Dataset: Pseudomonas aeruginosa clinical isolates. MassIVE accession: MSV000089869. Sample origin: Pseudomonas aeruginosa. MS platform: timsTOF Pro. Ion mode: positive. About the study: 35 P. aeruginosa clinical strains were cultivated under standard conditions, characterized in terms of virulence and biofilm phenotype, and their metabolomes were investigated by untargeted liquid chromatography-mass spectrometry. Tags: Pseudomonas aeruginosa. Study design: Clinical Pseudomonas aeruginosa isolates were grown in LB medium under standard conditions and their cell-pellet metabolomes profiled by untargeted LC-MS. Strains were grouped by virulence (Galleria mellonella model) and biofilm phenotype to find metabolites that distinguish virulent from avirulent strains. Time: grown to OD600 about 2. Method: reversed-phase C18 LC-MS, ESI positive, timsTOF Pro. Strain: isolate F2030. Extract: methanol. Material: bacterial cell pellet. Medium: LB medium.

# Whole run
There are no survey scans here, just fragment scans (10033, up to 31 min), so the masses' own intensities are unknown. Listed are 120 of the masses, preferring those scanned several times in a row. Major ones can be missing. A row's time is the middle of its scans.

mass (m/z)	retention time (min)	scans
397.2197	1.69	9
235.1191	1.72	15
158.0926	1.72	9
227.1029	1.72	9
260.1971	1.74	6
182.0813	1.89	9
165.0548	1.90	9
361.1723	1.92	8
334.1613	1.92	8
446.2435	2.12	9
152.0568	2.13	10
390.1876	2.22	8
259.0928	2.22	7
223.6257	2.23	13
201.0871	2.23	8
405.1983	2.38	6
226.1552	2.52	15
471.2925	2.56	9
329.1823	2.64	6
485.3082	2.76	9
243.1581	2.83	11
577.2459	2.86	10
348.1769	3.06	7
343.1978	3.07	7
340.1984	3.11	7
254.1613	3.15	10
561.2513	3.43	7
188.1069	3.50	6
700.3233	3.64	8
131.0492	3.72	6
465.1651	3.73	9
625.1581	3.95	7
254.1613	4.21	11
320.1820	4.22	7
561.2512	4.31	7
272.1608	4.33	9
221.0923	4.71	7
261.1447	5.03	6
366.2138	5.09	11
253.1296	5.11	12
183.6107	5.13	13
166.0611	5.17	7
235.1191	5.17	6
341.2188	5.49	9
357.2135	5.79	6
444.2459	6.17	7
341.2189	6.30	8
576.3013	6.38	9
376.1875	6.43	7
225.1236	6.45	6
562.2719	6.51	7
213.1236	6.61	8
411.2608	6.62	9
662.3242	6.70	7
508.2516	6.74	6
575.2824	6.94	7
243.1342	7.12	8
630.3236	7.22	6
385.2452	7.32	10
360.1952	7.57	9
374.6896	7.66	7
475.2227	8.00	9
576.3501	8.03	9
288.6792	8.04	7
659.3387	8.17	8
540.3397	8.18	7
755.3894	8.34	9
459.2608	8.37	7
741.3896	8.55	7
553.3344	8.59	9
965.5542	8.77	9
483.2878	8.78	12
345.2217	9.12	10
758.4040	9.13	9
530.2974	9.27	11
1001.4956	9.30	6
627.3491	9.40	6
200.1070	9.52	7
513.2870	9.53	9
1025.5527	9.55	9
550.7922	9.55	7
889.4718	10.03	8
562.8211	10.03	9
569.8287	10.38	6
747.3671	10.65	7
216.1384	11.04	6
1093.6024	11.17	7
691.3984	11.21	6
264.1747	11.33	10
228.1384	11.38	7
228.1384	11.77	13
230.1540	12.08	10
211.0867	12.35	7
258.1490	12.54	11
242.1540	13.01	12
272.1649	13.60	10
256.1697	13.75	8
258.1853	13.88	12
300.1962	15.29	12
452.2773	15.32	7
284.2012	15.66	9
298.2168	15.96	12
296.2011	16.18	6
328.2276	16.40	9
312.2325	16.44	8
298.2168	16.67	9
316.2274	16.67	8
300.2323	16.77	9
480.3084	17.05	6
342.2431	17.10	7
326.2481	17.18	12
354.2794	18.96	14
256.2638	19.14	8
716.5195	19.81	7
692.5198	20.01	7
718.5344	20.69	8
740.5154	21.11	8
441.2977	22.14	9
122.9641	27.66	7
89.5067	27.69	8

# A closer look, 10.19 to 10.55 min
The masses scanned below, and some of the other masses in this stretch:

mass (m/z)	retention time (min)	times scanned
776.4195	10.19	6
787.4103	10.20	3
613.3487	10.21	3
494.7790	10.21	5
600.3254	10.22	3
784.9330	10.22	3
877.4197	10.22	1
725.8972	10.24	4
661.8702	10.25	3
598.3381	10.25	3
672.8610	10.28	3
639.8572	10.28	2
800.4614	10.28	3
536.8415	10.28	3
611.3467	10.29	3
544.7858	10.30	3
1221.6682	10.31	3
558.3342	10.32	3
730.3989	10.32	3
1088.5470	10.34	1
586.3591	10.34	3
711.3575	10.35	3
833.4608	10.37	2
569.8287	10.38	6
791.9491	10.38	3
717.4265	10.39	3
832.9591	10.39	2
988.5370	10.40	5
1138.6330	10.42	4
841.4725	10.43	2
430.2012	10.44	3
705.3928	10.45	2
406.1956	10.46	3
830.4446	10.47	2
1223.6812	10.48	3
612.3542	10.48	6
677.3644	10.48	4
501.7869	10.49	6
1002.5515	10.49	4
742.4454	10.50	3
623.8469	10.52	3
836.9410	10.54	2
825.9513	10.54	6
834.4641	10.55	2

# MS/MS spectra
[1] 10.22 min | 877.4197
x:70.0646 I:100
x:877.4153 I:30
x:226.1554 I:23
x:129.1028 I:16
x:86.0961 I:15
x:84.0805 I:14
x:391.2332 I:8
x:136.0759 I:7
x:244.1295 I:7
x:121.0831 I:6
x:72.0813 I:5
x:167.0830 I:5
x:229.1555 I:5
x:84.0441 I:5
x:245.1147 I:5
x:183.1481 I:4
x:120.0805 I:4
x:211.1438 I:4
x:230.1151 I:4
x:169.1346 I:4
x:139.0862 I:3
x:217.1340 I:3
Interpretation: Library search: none. Formula: undetermined. Fragments with one fitting formula: 136.0759 C8H10NO+, 129.1028 C6H13N2O+, 86.0961 C5H12N+, 84.0805 C5H10N+, 72.0813 C4H10N+, 70.0646 C4H8N+.

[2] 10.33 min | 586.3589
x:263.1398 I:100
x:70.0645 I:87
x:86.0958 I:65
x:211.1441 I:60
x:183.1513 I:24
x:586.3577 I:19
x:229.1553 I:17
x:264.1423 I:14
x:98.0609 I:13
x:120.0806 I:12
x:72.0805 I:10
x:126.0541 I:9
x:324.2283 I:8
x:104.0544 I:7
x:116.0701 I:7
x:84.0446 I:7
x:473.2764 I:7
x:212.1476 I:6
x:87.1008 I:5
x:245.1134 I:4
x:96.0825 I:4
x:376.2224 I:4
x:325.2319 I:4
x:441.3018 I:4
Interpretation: Ion C31H48N5O6+, likely [M+H]+ of C31H47N5O6; structure open. Confidence 0.97.
Candidates for C31H47N5O6 [M+H]+, with the chance of each: 0.27 CC(C)CC(N)C(=O)N1CCCC1C(=O)NC(CC(C)C)C(=O)N1CCCC1C(=O)NC(Cc1ccccc1)C(=O)O | 0.06 CCC(C)C(NC(=O)C1CCCN1C(=O)C(N)CC(C)C)C(=O)N1CCCC1C(=O)NC(Cc1ccccc1)C(=O)O (in silico) | 0.03 CCC(C)C(N)C(=O)N1CCCC1C(=O)NC(CC(C)C)C(=O)N1CCCC1C(=O)NC(Cc1ccccc1)C(=O)O (in silico) | 0.64 other
Peak assignments: 70.0645 = C4H8N+ | 72.0805 = C4H10N+ | 84.0446 = C4H6NO+ | 86.0958 = C5H12N+ | 98.0609 = C5H8NO+ | 116.0701 = C5H10NO2+ | 120.0806 = C8H10N+ | 126.0541 = C6H8NO2+ | 211.1441 = C11H19N2O2+ | 229.1553 = C11H21N2O3+ | 245.1134 = C10H17N2O5+ | 263.1398 = C14H19N2O3+ | 324.2283 = C17H30N3O3+ | 473.2764 = C25H37N4O5+ (C6H11NO lost) | 586.3577 = C31H48N5O6+ precursor

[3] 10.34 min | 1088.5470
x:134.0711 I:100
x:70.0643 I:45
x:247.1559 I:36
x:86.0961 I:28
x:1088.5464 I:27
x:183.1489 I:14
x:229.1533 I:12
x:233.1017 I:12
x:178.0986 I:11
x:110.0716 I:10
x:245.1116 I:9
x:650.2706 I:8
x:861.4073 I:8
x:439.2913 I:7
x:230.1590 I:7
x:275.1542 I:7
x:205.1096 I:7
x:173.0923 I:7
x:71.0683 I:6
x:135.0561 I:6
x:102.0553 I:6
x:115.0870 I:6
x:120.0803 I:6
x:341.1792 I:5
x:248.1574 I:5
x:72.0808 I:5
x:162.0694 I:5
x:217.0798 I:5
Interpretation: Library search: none. Formula: undetermined. Fragments with one fitting formula: 173.0923 C7H13N2O3+, 134.0711 C7H8N3+, 120.0803 C8H10N+, 115.0870 C5H11N2O+, 110.0716 C5H8N3+, 102.0553 C4H8NO2+, 86.0961 C5H12N+, 72.0808 C4H10N+.

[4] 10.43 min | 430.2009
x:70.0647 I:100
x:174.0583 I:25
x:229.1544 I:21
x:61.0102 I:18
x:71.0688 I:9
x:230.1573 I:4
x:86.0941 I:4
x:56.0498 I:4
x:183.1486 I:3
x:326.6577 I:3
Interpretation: Ion C19H32N3O6S+, likely [M+H]+ of C19H31N3O6S; structure open. Confidence 0.92.
Peak assignments: 61.0102 = C2H5S+ | 70.0647 = C4H8N+ | 174.0583 = C7H12NO2S+ | 229.1544 = C11H21N2O3+

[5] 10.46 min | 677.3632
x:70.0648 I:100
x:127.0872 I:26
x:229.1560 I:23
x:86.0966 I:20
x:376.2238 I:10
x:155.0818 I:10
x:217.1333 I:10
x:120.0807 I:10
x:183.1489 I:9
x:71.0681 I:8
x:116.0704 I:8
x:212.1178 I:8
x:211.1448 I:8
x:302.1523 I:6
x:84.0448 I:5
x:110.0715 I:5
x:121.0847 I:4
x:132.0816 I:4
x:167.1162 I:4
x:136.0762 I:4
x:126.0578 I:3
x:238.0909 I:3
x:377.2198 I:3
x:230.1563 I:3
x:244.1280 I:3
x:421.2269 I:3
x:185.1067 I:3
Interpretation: Ion C36H49N6O7+, likely [M+H]+ of C36H48N6O7; structure open. Confidence 0.94.
Peak assignments: 70.0648 = C4H8N+ | 84.0448 = C4H6NO+ | 86.0966 = C5H12N+ | 110.0715 = C5H8N3+ | 116.0704 = C5H10NO2+ | 120.0807 = C8H10N+ | 127.0872 = C6H11N2O+ | 155.0818 = C7H11N2O2+ | 183.1489 = C10H19N2O+ | 211.1448 = C11H19N2O2+ | 212.1178 = C13H14N3+ | 217.1333 = C13H17N2O+ | 376.2238 = C20H30N3O4+

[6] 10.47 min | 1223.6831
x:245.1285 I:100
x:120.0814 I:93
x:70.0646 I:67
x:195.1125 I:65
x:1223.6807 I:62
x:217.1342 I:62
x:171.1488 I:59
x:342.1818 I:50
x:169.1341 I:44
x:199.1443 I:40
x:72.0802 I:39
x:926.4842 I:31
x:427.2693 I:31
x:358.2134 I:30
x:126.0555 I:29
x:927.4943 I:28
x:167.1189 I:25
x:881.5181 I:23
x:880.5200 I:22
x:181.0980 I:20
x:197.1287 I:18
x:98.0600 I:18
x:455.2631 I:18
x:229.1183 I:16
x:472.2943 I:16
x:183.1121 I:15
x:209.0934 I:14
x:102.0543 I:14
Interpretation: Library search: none. Formula: undetermined. Fragments with one fitting formula: 169.1341 C9H17N2O+, 126.0555 C6H8NO2+, 120.0814 C8H10N+, 98.0600 C5H8NO+, 72.0802 C4H10N+, 70.0646 C4H8N+.

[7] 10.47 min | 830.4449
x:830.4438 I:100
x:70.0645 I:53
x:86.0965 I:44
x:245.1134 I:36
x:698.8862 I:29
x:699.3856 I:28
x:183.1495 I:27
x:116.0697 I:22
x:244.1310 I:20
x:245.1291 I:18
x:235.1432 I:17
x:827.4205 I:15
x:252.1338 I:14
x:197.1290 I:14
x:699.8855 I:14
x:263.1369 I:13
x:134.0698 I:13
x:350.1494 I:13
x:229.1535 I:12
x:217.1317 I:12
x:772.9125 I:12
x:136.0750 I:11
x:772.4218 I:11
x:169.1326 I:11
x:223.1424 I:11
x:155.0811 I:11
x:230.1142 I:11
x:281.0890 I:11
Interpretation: Best ion formula, uncertain: C44H60N7O9+. Confidence 0.58.
Peak assignments: 70.0645 = C4H8N+ | 86.0965 = C5H12N+ | 136.0750 = C8H10NO+ | 155.0811 = C7H11N2O2+ | 183.1495 = C10H19N2O+ | 197.1290 = C10H17N2O2+ | 235.1432 = C11H17N5O+• | 244.1310 = C11H14N7+ | 245.1134 = C10H17N2O5+ | 245.1291 = C14H17N2O2+ | 252.1338 = C12H18N3O3+ | 281.0890 = C11H13N4O5+ | 350.1494 = C20H20N3O3+ | 699.3856 = C39H51N6O6+ (C5H9NO3 lost) | 830.4438 = C44H60N7O9+ precursor

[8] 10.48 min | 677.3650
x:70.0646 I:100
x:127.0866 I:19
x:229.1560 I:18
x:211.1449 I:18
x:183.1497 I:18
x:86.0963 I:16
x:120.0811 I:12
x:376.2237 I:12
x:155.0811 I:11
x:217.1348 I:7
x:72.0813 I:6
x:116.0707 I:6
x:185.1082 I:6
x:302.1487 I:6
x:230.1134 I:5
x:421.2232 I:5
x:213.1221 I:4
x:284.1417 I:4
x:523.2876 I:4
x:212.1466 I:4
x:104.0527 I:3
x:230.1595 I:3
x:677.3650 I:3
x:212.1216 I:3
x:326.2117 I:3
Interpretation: Ion C36H49N6O7+, likely [M+H]+ of C36H48N6O7; structure open. Confidence 0.88.
Candidates for C36H48N6O7 [M+H]+, with the chance of each: 0.11 CC(C)CC(NC(=O)C1CCCN1C(=O)C(Cc1ccccc1)NC(=O)C1CCCN1C(=O)CN)C(=O)NC(Cc1ccccc1)C(=O)O (in silico) | 0.05 CCC(C)C(NC(=O)C1CCCN1C(=O)C(Cc1ccccc1)NC(=O)C1CCCN1C(=O)CN)C(=O)NC(Cc1ccccc1)C(=O)O (in silico) | 0.84 other
Peak assignments: 70.0646 = C4H8N+ | 72.0813 = C4H10N+ | 86.0963 = C5H12N+ | 116.0707 = C5H10NO2+ | 120.0811 = C8H10N+ | 127.0866 = C6H11N2O+ | 155.0811 = C7H11N2O2+ | 183.1497 = C10H19N2O+ | 185.1082 = C12H13N2+ | 211.1449 = C11H19N2O2+ | 230.1134 = C9H16N3O4+ | 376.2237 = C20H30N3O4+ | 677.3650 = C36H49N6O7+ precursor

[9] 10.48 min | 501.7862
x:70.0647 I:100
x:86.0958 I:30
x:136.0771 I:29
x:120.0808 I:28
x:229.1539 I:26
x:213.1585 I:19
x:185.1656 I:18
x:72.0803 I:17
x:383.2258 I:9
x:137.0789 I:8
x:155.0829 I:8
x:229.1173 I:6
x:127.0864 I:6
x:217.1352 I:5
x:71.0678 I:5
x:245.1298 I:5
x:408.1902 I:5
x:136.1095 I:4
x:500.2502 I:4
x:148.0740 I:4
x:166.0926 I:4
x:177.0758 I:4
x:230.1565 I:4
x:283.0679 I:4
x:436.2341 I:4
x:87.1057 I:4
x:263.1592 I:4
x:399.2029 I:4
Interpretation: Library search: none. Formula: undetermined. Fragments with one fitting formula: 127.0864 C6H11N2O+, 120.0808 C8H10N+, 72.0803 C4H10N+, 70.0647 C4H8N+.

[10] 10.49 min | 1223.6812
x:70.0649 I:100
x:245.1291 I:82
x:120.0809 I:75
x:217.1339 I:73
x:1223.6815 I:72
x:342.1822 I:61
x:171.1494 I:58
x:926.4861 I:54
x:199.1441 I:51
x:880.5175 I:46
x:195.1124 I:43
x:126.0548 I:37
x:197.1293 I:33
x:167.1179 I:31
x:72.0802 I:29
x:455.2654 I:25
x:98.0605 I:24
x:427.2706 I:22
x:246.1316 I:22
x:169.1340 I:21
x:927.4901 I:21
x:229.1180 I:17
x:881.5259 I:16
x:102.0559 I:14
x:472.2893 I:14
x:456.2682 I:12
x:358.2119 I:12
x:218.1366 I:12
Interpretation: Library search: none. Formula: undetermined. Fragments with one fitting formula: 171.1494 C9H19N2O+, 169.1340 C9H17N2O+, 167.1179 C9H15N2O+, 126.0548 C6H8NO2+, 120.0809 C8H10N+, 98.0605 C5H8NO+, 72.0802 C4H10N+, 70.0649 C4H8N+.

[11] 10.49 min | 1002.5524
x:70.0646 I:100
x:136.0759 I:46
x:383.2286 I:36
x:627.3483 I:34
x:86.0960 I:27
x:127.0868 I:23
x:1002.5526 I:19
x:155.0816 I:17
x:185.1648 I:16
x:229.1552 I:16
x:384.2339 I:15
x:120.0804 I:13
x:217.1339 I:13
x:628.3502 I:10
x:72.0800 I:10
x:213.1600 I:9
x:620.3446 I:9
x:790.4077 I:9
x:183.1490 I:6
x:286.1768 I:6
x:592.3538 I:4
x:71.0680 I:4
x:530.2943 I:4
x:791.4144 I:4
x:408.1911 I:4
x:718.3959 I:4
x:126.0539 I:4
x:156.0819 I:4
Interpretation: Best ion formula, uncertain: C49H72N13O10+. Confidence 0.56.
Peak assignments: 70.0646 = C4H8N+ | 72.0800 = C4H10N+ | 86.0960 = C5H12N+ | 120.0804 = C8H10N+ | 127.0868 = C6H11N2O+ | 136.0759 = C8H10NO+ | 155.0816 = C7H11N2O2+ | 183.1490 = C10H19N2O+ | 185.1648 = C10H21N2O+ | 213.1600 = C11H21N2O2+ | 217.1339 = C13H17N2O+ | 229.1552 = C11H21N2O3+ | 408.1911 = C23H26N3O4+ | 1002.5526 = C49H72N13O10+ precursor

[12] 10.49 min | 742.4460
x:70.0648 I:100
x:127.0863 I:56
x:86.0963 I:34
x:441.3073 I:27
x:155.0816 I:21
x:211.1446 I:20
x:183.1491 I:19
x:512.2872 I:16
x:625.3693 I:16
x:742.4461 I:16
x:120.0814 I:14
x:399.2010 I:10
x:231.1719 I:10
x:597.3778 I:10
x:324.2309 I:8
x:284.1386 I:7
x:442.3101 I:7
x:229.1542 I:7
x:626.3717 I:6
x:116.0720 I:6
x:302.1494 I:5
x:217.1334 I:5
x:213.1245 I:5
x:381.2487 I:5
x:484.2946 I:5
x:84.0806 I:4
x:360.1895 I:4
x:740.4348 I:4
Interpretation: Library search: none. Formula: undetermined. Fragments with one fitting formula: 155.0816 C7H11N2O2+, 127.0863 C6H11N2O+, 120.0814 C8H10N+, 86.0963 C5H12N+, 70.0648 C4H8N+.

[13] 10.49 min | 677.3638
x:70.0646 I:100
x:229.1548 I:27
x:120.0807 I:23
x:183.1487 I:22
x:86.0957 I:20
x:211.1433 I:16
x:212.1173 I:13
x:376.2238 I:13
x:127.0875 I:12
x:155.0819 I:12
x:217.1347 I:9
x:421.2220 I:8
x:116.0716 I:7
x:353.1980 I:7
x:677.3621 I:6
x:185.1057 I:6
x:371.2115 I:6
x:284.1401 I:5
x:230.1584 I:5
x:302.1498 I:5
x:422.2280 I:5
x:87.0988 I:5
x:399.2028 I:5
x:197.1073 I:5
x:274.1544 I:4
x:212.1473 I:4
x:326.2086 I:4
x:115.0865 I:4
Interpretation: Ion C36H49N6O7+, likely [M+H]+ of C36H48N6O7; structure open. Confidence 0.87.
Candidates for C36H48N6O7 [M+H]+, with the chance of each: 0.11 CC(C)CC(NC(=O)C1CCCN1C(=O)C(Cc1ccccc1)NC(=O)C1CCCN1C(=O)CN)C(=O)NC(Cc1ccccc1)C(=O)O (in silico) | 0.05 CCC(C)C(NC(=O)C1CCCN1C(=O)C(Cc1ccccc1)NC(=O)C1CCCN1C(=O)CN)C(=O)NC(Cc1ccccc1)C(=O)O (in silico) | 0.84 other
Peak assignments: 70.0646 = C4H8N+ | 86.0957 = C5H12N+ | 116.0716 = C5H10NO2+ | 120.0807 = C8H10N+ | 127.0875 = C6H11N2O+ | 155.0819 = C7H11N2O2+ | 183.1487 = C10H19N2O+ | 197.1073 = C13H13N2+ | 211.1433 = C11H19N2O2+ | 229.1548 = C11H21N2O3+ | 274.1544 = C15H20N3O2+ | 284.1401 = C16H18N3O2+ | 302.1498 = C16H20N3O3+ | 353.1980 = C20H25N4O2+ | 371.2115 = C25H27N2O+ | 376.2238 = C20H30N3O4+ | 399.2028 = C21H27N4O4+ | 422.2280 = C21H32N3O6+ | 677.3621 = C36H49N6O7+ precursor

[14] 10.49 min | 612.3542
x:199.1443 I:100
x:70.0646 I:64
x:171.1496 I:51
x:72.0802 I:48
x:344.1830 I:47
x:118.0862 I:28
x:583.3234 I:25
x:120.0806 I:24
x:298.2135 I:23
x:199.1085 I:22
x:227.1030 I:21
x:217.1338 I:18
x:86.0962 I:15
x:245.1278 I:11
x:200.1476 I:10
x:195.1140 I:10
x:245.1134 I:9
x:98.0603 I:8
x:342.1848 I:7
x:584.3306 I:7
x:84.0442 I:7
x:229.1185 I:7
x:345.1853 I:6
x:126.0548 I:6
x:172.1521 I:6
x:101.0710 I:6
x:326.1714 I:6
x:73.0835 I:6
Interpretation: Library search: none. Formula: undetermined. Fragments with one fitting formula: 171.1496 C9H19N2O+, 126.0548 C6H8NO2+, 120.0806 C8H10N+, 118.0862 C5H12NO2+, 101.0710 C4H9N2O+, 98.0603 C5H8NO+, 86.0962 C5H12N+, 84.0442 C4H6NO+, 72.0802 C4H10N+, 70.0646 C4H8N+.

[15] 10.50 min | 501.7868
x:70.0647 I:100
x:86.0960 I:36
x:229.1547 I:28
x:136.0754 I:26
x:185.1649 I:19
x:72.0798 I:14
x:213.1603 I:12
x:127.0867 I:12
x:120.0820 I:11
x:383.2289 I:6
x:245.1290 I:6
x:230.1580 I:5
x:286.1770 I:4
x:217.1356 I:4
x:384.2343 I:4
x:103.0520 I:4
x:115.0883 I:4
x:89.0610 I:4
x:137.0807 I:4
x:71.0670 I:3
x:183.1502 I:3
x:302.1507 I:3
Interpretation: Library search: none. Formula: undetermined. Fragments with one fitting formula: 127.0867 C6H11N2O+, 86.0960 C5H12N+, 70.0647 C4H8N+.

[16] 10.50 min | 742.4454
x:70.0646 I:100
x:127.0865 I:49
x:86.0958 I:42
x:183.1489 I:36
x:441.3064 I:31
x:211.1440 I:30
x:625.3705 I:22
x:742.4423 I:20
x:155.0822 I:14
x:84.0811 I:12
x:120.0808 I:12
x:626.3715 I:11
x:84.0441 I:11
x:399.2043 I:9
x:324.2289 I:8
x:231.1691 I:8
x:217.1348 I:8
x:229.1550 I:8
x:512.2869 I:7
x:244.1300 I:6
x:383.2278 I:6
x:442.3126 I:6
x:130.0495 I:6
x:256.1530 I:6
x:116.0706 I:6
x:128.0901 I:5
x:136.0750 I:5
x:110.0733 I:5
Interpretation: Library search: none. Formula: undetermined. Fragments with one fitting formula: 155.0822 C7H11N2O2+, 130.0495 C5H8NO3+, 127.0865 C6H11N2O+, 120.0808 C8H10N+, 116.0706 C5H10NO2+, 84.0811 C5H10N+, 84.0441 C4H6NO+, 70.0646 C4H8N+.

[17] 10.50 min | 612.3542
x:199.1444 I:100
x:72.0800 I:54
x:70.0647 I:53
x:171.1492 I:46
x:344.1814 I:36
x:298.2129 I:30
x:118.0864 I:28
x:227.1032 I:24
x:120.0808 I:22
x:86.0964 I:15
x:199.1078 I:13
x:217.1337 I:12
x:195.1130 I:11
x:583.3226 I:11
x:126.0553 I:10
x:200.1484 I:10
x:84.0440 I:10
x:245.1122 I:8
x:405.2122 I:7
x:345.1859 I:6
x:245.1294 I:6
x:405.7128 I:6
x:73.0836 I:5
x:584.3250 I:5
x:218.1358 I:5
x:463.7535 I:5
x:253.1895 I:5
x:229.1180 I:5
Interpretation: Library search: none. Formula: undetermined. Fragments with one fitting formula: 171.1492 C9H19N2O+, 126.0553 C6H8NO2+, 120.0808 C8H10N+, 118.0864 C5H12NO2+, 86.0964 C5H12N+, 84.0440 C4H6NO+, 70.0647 C4H8N+.

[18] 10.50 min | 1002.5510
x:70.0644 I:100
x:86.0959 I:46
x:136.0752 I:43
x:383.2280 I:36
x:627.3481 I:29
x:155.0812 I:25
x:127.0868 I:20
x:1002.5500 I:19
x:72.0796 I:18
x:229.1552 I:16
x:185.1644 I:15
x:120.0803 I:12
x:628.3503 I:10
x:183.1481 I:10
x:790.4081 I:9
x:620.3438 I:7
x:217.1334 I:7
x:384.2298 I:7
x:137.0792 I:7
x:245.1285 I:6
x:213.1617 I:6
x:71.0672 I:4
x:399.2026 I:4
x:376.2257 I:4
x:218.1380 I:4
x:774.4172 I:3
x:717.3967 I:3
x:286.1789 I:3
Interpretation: Best ion formula, uncertain: C49H72N13O10+. Confidence 0.56.
Peak assignments: 70.0644 = C4H8N+ | 86.0959 = C5H12N+ | 120.0803 = C8H10N+ | 127.0868 = C6H11N2O+ | 136.0752 = C8H10NO+ | 155.0812 = C7H11N2O2+ | 185.1644 = C10H21N2O+ | 217.1334 = C13H17N2O+ | 229.1552 = C11H21N2O3+ | 245.1285 = C14H17N2O2+ | 1002.5500 = C49H72N13O10+ precursor

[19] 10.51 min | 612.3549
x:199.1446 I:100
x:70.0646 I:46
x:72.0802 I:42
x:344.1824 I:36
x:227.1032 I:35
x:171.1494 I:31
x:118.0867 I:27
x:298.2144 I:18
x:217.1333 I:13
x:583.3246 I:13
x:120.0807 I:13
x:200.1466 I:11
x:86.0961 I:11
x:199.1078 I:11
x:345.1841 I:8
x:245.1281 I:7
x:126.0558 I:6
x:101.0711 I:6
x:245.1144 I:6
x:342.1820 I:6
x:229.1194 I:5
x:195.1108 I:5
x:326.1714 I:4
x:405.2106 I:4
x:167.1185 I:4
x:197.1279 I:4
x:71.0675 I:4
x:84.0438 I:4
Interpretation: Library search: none. Formula: undetermined. Fragments with one fitting formula: 171.1494 C9H19N2O+, 120.0807 C8H10N+, 118.0867 C5H12NO2+, 101.0711 C4H9N2O+, 86.0961 C5H12N+, 70.0646 C4H8N+.

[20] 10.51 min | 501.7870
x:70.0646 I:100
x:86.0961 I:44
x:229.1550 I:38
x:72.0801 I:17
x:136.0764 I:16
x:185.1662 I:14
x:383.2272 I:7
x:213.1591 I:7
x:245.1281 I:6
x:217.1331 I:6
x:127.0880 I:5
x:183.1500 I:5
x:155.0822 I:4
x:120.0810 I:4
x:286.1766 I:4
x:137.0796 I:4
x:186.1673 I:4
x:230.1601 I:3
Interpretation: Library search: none. Formula: undetermined. Fragments with one fitting formula: 136.0764 C8H10NO+, 86.0961 C5H12N+, 70.0646 C4H8N+.

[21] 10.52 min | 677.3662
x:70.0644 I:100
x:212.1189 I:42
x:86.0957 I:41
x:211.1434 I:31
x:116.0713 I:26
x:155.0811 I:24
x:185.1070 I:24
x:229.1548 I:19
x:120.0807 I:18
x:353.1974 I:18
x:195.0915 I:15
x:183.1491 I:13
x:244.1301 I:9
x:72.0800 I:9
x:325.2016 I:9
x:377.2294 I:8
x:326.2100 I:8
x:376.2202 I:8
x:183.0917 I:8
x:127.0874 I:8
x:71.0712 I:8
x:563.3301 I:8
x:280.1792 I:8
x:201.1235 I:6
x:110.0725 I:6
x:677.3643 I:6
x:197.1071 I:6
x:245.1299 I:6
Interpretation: Best ion formula, uncertain: C36H49N6O7+. Confidence 0.63.
Peak assignments: 70.0644 = C4H8N+ | 72.0800 = C4H10N+ | 86.0957 = C5H12N+ | 116.0713 = C5H10NO2+ | 120.0807 = C8H10N+ | 127.0874 = C6H11N2O+ | 155.0811 = C7H11N2O2+ | 183.0917 = C12H11N2+ | 183.1491 = C10H19N2O+ | 185.1070 = C12H13N2+ | 195.0915 = C13H11N2+ | 197.1071 = C13H13N2+ | 201.1235 = C9H17N2O3+ | 211.1434 = C11H19N2O2+ | 212.1189 = C13H14N3+ | 229.1548 = C11H21N2O3+ | 244.1301 = C10H18N3O4+ | 376.2202 = C15H30N5O6+ | 677.3643 = C36H49N6O7+ precursor

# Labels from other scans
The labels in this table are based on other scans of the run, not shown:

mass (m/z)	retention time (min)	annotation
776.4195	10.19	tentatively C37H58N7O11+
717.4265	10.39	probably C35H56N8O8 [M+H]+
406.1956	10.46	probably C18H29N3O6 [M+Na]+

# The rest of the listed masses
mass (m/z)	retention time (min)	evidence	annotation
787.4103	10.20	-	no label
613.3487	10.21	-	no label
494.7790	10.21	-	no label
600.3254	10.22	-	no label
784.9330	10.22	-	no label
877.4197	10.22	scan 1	no label
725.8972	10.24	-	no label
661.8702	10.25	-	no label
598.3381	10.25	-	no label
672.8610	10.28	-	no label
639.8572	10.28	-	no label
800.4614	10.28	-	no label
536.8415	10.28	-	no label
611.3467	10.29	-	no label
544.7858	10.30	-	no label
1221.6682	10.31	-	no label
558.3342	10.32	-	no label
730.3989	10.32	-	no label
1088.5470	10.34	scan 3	no label
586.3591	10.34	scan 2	probably C31H47N5O6 [M+H]+
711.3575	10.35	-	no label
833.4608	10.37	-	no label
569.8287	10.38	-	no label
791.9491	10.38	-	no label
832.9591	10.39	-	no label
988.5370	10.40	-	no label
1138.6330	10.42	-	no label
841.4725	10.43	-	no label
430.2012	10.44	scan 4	probably C19H31N3O6S [M+H]+
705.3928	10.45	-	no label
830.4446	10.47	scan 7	tentatively C44H60N7O9+
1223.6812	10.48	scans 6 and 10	no label
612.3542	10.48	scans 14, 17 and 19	no label
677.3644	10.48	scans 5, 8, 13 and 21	probably C36H48N6O7 [M+H]+
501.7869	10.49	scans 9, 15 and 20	no label
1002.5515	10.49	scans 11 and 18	tentatively C49H72N13O10+
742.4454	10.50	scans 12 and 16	no label
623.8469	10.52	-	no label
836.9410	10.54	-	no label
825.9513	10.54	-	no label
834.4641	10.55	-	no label